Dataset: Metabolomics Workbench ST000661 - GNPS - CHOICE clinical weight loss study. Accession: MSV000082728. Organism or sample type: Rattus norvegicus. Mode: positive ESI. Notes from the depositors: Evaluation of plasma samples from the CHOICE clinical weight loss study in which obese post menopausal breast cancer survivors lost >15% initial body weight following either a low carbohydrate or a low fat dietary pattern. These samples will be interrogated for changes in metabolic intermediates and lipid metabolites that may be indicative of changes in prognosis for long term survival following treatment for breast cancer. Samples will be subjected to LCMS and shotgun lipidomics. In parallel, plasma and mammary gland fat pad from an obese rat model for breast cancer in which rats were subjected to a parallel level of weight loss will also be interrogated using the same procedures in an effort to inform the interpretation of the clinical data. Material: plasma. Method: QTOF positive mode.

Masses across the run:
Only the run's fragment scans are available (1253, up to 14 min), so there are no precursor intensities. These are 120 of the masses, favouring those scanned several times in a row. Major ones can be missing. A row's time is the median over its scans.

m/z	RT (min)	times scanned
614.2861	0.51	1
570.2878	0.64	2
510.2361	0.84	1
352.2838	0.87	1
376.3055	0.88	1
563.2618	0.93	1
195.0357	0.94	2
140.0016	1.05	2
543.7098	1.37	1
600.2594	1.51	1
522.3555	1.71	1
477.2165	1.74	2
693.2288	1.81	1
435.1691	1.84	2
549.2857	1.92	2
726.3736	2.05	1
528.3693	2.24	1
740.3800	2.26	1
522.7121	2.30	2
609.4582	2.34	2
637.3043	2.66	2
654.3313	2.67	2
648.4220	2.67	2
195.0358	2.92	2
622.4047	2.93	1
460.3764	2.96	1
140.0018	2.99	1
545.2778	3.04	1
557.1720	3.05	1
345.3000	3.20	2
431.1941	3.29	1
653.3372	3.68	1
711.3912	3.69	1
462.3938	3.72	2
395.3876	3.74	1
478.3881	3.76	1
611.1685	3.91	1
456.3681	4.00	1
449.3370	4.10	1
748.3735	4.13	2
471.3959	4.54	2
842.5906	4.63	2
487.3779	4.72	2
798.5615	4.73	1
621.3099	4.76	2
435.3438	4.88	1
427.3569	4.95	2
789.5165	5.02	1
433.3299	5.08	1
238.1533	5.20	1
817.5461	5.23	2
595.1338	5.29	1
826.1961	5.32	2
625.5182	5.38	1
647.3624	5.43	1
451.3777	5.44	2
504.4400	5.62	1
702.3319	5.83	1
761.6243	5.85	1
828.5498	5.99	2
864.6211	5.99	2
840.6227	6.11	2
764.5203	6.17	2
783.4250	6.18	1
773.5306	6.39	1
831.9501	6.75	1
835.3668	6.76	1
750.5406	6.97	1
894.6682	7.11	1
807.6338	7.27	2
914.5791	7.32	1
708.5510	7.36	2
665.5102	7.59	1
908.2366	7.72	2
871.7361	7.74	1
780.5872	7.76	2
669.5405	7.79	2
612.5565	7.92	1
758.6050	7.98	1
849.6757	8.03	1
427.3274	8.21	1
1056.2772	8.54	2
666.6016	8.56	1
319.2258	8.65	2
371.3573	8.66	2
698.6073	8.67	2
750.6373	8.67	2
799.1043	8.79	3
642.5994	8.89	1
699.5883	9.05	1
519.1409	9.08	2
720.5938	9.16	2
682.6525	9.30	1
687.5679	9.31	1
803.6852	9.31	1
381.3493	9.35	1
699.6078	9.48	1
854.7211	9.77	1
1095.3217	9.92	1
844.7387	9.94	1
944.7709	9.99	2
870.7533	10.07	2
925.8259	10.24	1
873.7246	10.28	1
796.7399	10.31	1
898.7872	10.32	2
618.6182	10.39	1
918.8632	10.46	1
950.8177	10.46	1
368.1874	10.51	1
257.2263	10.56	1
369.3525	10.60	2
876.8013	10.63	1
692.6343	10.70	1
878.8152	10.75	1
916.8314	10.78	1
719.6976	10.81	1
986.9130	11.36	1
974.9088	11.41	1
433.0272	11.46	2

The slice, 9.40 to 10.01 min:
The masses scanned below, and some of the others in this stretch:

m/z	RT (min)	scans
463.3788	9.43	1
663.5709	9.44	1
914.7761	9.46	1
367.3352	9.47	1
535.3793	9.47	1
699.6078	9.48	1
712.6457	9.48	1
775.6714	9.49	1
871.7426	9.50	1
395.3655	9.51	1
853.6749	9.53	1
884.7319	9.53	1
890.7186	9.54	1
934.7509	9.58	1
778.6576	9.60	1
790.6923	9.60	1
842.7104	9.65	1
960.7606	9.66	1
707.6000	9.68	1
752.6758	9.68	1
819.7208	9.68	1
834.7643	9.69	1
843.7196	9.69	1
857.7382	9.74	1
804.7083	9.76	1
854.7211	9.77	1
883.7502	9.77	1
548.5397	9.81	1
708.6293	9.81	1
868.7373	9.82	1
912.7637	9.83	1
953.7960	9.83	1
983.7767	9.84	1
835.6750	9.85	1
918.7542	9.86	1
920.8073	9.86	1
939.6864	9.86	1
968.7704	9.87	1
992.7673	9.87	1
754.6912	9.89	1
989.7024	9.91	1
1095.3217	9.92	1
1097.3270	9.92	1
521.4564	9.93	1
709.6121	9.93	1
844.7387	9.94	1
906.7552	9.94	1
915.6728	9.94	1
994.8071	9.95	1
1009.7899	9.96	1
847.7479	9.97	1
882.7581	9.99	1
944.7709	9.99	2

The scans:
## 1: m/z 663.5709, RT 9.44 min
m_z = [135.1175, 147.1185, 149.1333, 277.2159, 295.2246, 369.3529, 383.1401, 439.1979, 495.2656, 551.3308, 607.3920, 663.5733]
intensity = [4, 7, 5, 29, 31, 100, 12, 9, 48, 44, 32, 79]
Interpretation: C45H75O3+; most likely C45H74O3 as [M+H]+. No structure assigned.

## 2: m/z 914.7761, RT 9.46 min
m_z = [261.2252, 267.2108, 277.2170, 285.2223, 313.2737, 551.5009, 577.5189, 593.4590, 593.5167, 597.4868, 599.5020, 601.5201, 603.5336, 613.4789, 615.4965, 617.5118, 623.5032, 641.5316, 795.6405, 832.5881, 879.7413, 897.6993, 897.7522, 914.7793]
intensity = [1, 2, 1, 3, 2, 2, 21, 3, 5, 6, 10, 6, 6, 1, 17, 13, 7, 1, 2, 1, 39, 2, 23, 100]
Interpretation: Ion formula probably C57H104NO7+.
Peaks: 914.7793: C57H104NO7+ precursor; 897.7522: C57H101O7+; 879.7413: C57H99O6+; 617.5118: C39H69O5+; 615.4965: C39H67O5+; 603.5336: C39H71O4+; 601.5201: C39H69O4+; 599.5020: C39H67O4+; 597.4868: C39H65O4+; 593.5167: C37H69O5+; 577.5189: C37H69O4+; 313.2737: C19H37O3+; 285.2223: C20H29O+; 267.2108: C20H27+

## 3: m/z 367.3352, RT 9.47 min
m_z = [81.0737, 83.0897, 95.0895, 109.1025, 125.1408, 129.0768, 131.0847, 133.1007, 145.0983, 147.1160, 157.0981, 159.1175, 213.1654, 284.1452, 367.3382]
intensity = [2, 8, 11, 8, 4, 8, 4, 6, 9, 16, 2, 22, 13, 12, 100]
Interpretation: Ion formula probably C27H43+.

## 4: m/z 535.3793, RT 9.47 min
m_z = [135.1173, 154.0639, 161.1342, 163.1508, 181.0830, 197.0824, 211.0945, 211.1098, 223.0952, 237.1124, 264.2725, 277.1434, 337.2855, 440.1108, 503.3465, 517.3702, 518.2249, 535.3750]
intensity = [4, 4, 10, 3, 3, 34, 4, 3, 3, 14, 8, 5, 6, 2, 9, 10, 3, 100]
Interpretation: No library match. No confident formula. Mass differences fit H2O to 517.3702. Fragments with one fitting formula: 135.1173 C10H15+.

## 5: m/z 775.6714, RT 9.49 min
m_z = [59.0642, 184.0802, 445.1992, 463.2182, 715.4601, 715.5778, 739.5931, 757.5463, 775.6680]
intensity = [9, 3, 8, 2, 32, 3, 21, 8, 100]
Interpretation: Ion formula probably C44H92N2O6P+. This scan alone may not settle the call.

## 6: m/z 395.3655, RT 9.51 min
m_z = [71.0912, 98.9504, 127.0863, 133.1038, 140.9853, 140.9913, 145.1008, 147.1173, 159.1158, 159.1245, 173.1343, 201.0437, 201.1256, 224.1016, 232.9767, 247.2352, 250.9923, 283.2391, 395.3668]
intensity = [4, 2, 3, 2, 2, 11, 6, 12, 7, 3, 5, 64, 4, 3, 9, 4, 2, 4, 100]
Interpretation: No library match. No confident formula. Fragments with one fitting formula: 147.1173 C11H15+, 145.1008 C11H13+.

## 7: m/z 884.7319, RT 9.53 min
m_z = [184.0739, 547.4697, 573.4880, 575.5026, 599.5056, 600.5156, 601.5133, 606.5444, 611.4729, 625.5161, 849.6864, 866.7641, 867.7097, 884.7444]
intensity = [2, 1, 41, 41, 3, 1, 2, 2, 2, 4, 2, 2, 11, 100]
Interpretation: Ion formula probably C55H98NO7+.
Peaks: 884.7444: C55H98NO7+ precursor; 867.7097: C55H95O7+; 606.5444: C38H72NO4+; 599.5056: C39H67O4+; 575.5026: C37H67O4+; 573.4880: C37H65O4+

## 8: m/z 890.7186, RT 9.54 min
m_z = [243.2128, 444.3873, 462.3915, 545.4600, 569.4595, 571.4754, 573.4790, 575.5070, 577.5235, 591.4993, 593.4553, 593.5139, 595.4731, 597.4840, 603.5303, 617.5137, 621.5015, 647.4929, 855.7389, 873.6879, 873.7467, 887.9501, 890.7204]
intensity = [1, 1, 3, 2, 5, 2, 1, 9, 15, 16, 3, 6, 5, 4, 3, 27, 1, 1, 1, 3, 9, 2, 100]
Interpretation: Composition C57H96NO6+; not identified further.
Peaks: 890.7204: C57H96NO6+ precursor; 617.5137: C39H69O5+; 595.4731: C39H63O4+; 593.5139: C37H69O5+; 593.4553: C39H61O4+; 591.4993: C37H67O5+; 577.5235: C40H67NO+•

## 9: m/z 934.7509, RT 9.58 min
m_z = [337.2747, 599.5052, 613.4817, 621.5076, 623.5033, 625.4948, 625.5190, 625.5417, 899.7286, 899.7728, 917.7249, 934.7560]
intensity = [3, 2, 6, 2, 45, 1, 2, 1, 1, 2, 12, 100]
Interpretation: C59H100NO7+; most likely C59H96O7 as [M+NH4]+. No structure assigned. Likely class: Glycerolipids.
Peaks: 934.7560: C59H100NO7+ precursor; 917.7249: C59H97O7+; 625.5190: C41H69O4+; 623.5033: C41H67O4+; 621.5076: C38H69O6+; 613.4817: C39H65O5+; 599.5052: C39H67O4+; 337.2747: C21H37O3+

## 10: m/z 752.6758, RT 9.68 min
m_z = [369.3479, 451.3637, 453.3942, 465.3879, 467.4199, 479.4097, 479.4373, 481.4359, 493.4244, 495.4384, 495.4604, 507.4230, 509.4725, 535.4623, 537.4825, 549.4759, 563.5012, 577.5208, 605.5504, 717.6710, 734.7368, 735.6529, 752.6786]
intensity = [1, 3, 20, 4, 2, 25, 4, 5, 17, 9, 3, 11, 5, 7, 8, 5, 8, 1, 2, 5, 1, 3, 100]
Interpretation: Composition C46H90NO6+; not identified further. Likely class: Glycerolipids.
Peaks: 752.6786: C46H90NO6+ precursor; 735.6529: C46H87O6+; 605.5504: C39H73O4+; 577.5208: C37H69O4+; 563.5012: C36H67O4+; 549.4759: C34H63NO4+•; 535.4623: C33H61NO4+•; 493.4244: C31H57O4+; 479.4097: C30H55O4+; 453.3942: C28H53O4+

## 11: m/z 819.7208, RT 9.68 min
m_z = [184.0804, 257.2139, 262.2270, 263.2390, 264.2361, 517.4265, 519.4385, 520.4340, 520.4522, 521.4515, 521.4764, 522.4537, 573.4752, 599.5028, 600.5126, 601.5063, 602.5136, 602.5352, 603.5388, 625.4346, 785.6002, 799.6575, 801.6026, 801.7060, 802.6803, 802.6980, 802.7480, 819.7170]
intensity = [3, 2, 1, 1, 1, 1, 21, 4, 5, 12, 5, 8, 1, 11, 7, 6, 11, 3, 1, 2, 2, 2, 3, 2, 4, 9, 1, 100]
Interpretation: Ion formula probably C50H95N2O6+. Another ion of the same compound would help confirm this.
Peaks: 819.7170: C50H95N2O6+ precursor; 801.7060: C50H93N2O5+; 602.5352: C35H72NO6+; 602.5136: C38H68NO4+; 601.5063: C38H67NO4+•; 600.5126: C39H68O4+•; 599.5028: C34H67N2O6+; 522.4537: C32H60NO4+; 521.4515: C28H61N2O6+; 520.4522: C33H60O4+•; 520.4340: C32H58NO4+; 519.4385: C28H59N2O6+; 517.4265: C33H57O4+

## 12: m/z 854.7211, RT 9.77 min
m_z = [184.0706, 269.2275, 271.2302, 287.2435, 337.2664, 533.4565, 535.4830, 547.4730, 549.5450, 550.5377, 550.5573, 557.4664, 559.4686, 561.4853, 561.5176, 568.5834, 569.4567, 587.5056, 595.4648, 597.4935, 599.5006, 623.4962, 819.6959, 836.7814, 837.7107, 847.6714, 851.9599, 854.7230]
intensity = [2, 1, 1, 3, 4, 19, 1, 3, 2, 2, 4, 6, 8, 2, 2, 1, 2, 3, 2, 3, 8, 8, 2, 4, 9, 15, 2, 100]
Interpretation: Ion formula probably C54H96NO6+.

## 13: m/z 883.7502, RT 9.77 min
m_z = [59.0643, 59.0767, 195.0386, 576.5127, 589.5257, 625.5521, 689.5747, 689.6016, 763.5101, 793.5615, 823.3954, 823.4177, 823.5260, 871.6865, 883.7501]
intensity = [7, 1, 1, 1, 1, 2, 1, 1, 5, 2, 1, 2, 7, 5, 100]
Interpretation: Ion formula probably C58H100NaO4+. Another ion of the same compound would help confirm this.

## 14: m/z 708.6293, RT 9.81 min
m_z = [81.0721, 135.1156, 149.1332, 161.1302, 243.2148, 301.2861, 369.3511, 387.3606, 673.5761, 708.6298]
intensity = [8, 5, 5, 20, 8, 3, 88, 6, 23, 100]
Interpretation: C47H82NO3+; most likely C47H78O3 as [M+NH4]+. No structure assigned. This scan alone may not settle the call.
Peaks: 708.6298: C47H82NO3+ precursor; 369.3511: C27H45+; 149.1332: C11H17+

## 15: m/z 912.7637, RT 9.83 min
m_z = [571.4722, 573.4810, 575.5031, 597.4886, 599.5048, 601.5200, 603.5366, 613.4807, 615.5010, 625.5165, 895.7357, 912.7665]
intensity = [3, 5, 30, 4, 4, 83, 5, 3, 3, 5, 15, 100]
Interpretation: Ion formula probably C57H102NO7+.
Peaks: 912.7665: C57H102NO7+ precursor; 895.7357: C57H99O7+; 603.5366: C39H71O4+; 601.5200: C39H69O4+; 599.5048: C39H67O4+; 597.4886: C39H65O4+; 575.5031: C37H67O4+

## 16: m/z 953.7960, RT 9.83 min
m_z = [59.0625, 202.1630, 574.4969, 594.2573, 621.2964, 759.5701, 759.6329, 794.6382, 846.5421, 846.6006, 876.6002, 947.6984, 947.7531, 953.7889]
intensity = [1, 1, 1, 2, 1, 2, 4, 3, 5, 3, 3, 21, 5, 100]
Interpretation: Ion formula probably C59H105N2O7+. Another ion of the same compound would help confirm this.

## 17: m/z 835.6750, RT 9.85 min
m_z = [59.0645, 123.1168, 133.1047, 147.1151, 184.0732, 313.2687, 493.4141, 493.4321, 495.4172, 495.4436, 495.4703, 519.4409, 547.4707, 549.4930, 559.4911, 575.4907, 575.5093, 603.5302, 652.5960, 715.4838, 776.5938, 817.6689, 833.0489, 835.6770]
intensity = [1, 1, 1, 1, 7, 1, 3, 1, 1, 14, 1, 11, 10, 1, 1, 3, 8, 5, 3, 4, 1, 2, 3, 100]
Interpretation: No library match. No confident formula. Mass differences fit H2O to 817.6689. Fragments with one fitting formula: 123.1168 C9H15+.

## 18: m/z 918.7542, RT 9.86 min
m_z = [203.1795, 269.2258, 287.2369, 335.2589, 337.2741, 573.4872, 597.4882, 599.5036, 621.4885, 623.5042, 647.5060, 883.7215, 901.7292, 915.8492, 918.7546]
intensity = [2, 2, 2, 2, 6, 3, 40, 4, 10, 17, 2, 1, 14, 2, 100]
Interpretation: Lipid: TG 56:9 (C59H96O6, [M+NH4]+).
Peaks: 918.7546: C59H100NO6+ precursor; 901.7292: C59H97O6+; 623.5042: C41H67O4+; 621.4885: C41H65O4+; 599.5036: C39H67O4+; 597.4882: C39H65O4+; 573.4872: C37H65O4+; 337.2741: C21H37O3+; 287.2369: C20H31O+; 269.2258: C20H29+; 203.1795: C15H23+

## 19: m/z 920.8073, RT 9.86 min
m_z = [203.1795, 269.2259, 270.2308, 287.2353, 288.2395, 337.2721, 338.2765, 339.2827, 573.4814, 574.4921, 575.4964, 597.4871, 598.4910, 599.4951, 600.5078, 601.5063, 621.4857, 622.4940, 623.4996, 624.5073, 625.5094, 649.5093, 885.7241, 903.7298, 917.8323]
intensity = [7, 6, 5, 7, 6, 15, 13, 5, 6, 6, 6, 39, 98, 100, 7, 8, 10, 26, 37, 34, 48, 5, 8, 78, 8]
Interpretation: Ion formula probably C60H106NO5+. Another ion of the same compound would help confirm this.

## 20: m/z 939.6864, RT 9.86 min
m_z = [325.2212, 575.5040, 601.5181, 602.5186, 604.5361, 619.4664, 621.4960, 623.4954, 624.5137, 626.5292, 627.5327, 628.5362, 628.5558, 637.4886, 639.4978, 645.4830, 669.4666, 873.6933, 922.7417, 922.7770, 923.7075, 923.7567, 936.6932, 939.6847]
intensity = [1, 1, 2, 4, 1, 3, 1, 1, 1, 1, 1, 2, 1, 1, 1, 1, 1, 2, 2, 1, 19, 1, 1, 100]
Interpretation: Comes out with scan 18, and together they fit one molecule, C59H96O6, as [M+NH4]+ there and [M+K]+ here. The ion is then C59H96KO6+.

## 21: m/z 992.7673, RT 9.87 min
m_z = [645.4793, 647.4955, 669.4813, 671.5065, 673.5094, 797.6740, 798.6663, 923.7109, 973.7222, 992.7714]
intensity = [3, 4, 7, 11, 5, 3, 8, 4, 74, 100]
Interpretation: Ion formula probably C65H102NO6+. This scan alone may not settle the call.

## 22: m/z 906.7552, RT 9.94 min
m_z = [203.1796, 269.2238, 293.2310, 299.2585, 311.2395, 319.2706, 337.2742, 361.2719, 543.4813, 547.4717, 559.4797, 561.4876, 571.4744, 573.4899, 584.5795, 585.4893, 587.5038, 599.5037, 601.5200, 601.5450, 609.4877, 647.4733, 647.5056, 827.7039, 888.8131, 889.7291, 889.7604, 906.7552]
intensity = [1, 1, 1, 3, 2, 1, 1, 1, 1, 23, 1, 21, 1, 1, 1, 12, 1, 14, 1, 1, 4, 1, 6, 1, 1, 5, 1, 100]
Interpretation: [M+NH4]+ of TG 55:8, C58H96O6 (rule-based lipid annotation).
Peaks: 906.7552: C58H100NO6+ precursor; 889.7291: C58H97O6+; 647.5056: C43H67O4+; 609.4877: C40H65O4+; 599.5037: C39H67O4+; 585.4893: C38H65O4+; 573.4899: C37H65O4+; 561.4876: C36H65O4+; 547.4717: C35H63O4+; 299.2585: C18H35O3+

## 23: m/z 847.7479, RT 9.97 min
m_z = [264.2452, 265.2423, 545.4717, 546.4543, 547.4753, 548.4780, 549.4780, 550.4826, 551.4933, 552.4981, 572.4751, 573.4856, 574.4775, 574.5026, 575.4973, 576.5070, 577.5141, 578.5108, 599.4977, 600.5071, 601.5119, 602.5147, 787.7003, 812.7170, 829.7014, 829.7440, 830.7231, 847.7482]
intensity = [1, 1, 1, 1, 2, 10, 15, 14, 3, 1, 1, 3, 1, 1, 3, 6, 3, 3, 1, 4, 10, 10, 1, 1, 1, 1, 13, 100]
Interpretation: Ion formula probably C52H99N2O6+. Another ion of the same compound would help confirm this.
Peaks: 847.7482: C52H99N2O6+ precursor; 830.7231: C52H96NO6+; 829.7440: C52H97N2O5+; 812.7170: C52H94NO5+; 602.5147: C38H68NO4+; 599.4977: C34H67N2O6+; 577.5141: C32H69N2O6+; 575.4973: C32H67N2O6+; 574.5026: C33H68NO6+; 550.4826: C34H64NO4+; 549.4780: C34H63NO4+•; 547.4753: C35H63O4+; 546.4543: C34H60NO4+

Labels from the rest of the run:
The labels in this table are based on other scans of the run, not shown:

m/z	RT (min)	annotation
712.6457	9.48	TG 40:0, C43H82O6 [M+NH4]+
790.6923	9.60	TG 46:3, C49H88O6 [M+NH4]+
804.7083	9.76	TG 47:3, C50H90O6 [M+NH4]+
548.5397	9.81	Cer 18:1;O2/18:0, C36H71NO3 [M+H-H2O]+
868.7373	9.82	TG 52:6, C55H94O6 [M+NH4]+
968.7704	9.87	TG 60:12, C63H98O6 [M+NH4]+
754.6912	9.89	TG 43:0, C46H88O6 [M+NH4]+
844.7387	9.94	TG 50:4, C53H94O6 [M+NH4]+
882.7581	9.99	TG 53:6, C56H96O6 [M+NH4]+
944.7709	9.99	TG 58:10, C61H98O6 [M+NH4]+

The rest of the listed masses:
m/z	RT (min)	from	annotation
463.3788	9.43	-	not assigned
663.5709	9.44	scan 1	probably C45H74O3 [M+H]+
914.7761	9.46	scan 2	tentatively C57H104NO7+
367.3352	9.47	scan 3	tentatively C27H43+
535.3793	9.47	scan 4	not assigned
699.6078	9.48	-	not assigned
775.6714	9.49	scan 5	tentatively C44H92N2O6P+
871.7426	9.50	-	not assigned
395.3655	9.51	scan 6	not assigned
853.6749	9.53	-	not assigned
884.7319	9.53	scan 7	tentatively C55H98NO7+
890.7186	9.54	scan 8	C57H96NO6+
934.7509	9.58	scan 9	probably C59H96O7 [M+NH4]+
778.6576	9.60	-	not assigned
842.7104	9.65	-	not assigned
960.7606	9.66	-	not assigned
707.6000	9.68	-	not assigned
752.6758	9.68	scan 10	C46H90NO6+
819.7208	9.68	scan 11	tentatively C50H95N2O6+
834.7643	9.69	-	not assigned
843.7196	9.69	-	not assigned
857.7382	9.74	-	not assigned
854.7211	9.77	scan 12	tentatively C54H96NO6+
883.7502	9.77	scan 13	tentatively C58H100NaO4+
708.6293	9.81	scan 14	probably C47H78O3 [M+NH4]+
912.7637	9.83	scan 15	tentatively C57H102NO7+
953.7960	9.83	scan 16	tentatively C59H105N2O7+
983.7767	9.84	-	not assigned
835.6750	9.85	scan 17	not assigned
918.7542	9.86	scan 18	TG 56:9, C59H96O6 [M+NH4]+
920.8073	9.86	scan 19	tentatively C60H106NO5+
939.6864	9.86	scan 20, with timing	probably [M+K]+ of the molecule that gives 918.7542 (TG 56:9)
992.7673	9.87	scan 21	tentatively C65H102NO6+
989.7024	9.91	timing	probably [M+K]+ of the molecule that gives 968.7704 (TG 60:12)
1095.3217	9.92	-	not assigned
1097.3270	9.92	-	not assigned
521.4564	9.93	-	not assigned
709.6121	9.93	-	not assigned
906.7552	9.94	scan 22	TG 55:8, C58H96O6 [M+NH4]+
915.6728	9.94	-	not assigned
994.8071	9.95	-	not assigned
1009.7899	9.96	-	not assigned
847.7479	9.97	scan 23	tentatively C52H99N2O6+

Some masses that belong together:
- At 9.86 min, 2 masses probably come from one molecule, TG 56:9 (C59H96O6): 918.7542 [M+NH4]+ and 939.6864 [M+K]+.
- At 9.87 min, 2 masses probably come from one molecule, TG 60:12 (C63H98O6): 968.7704 [M+NH4]+ and 989.7024 [M+K]+.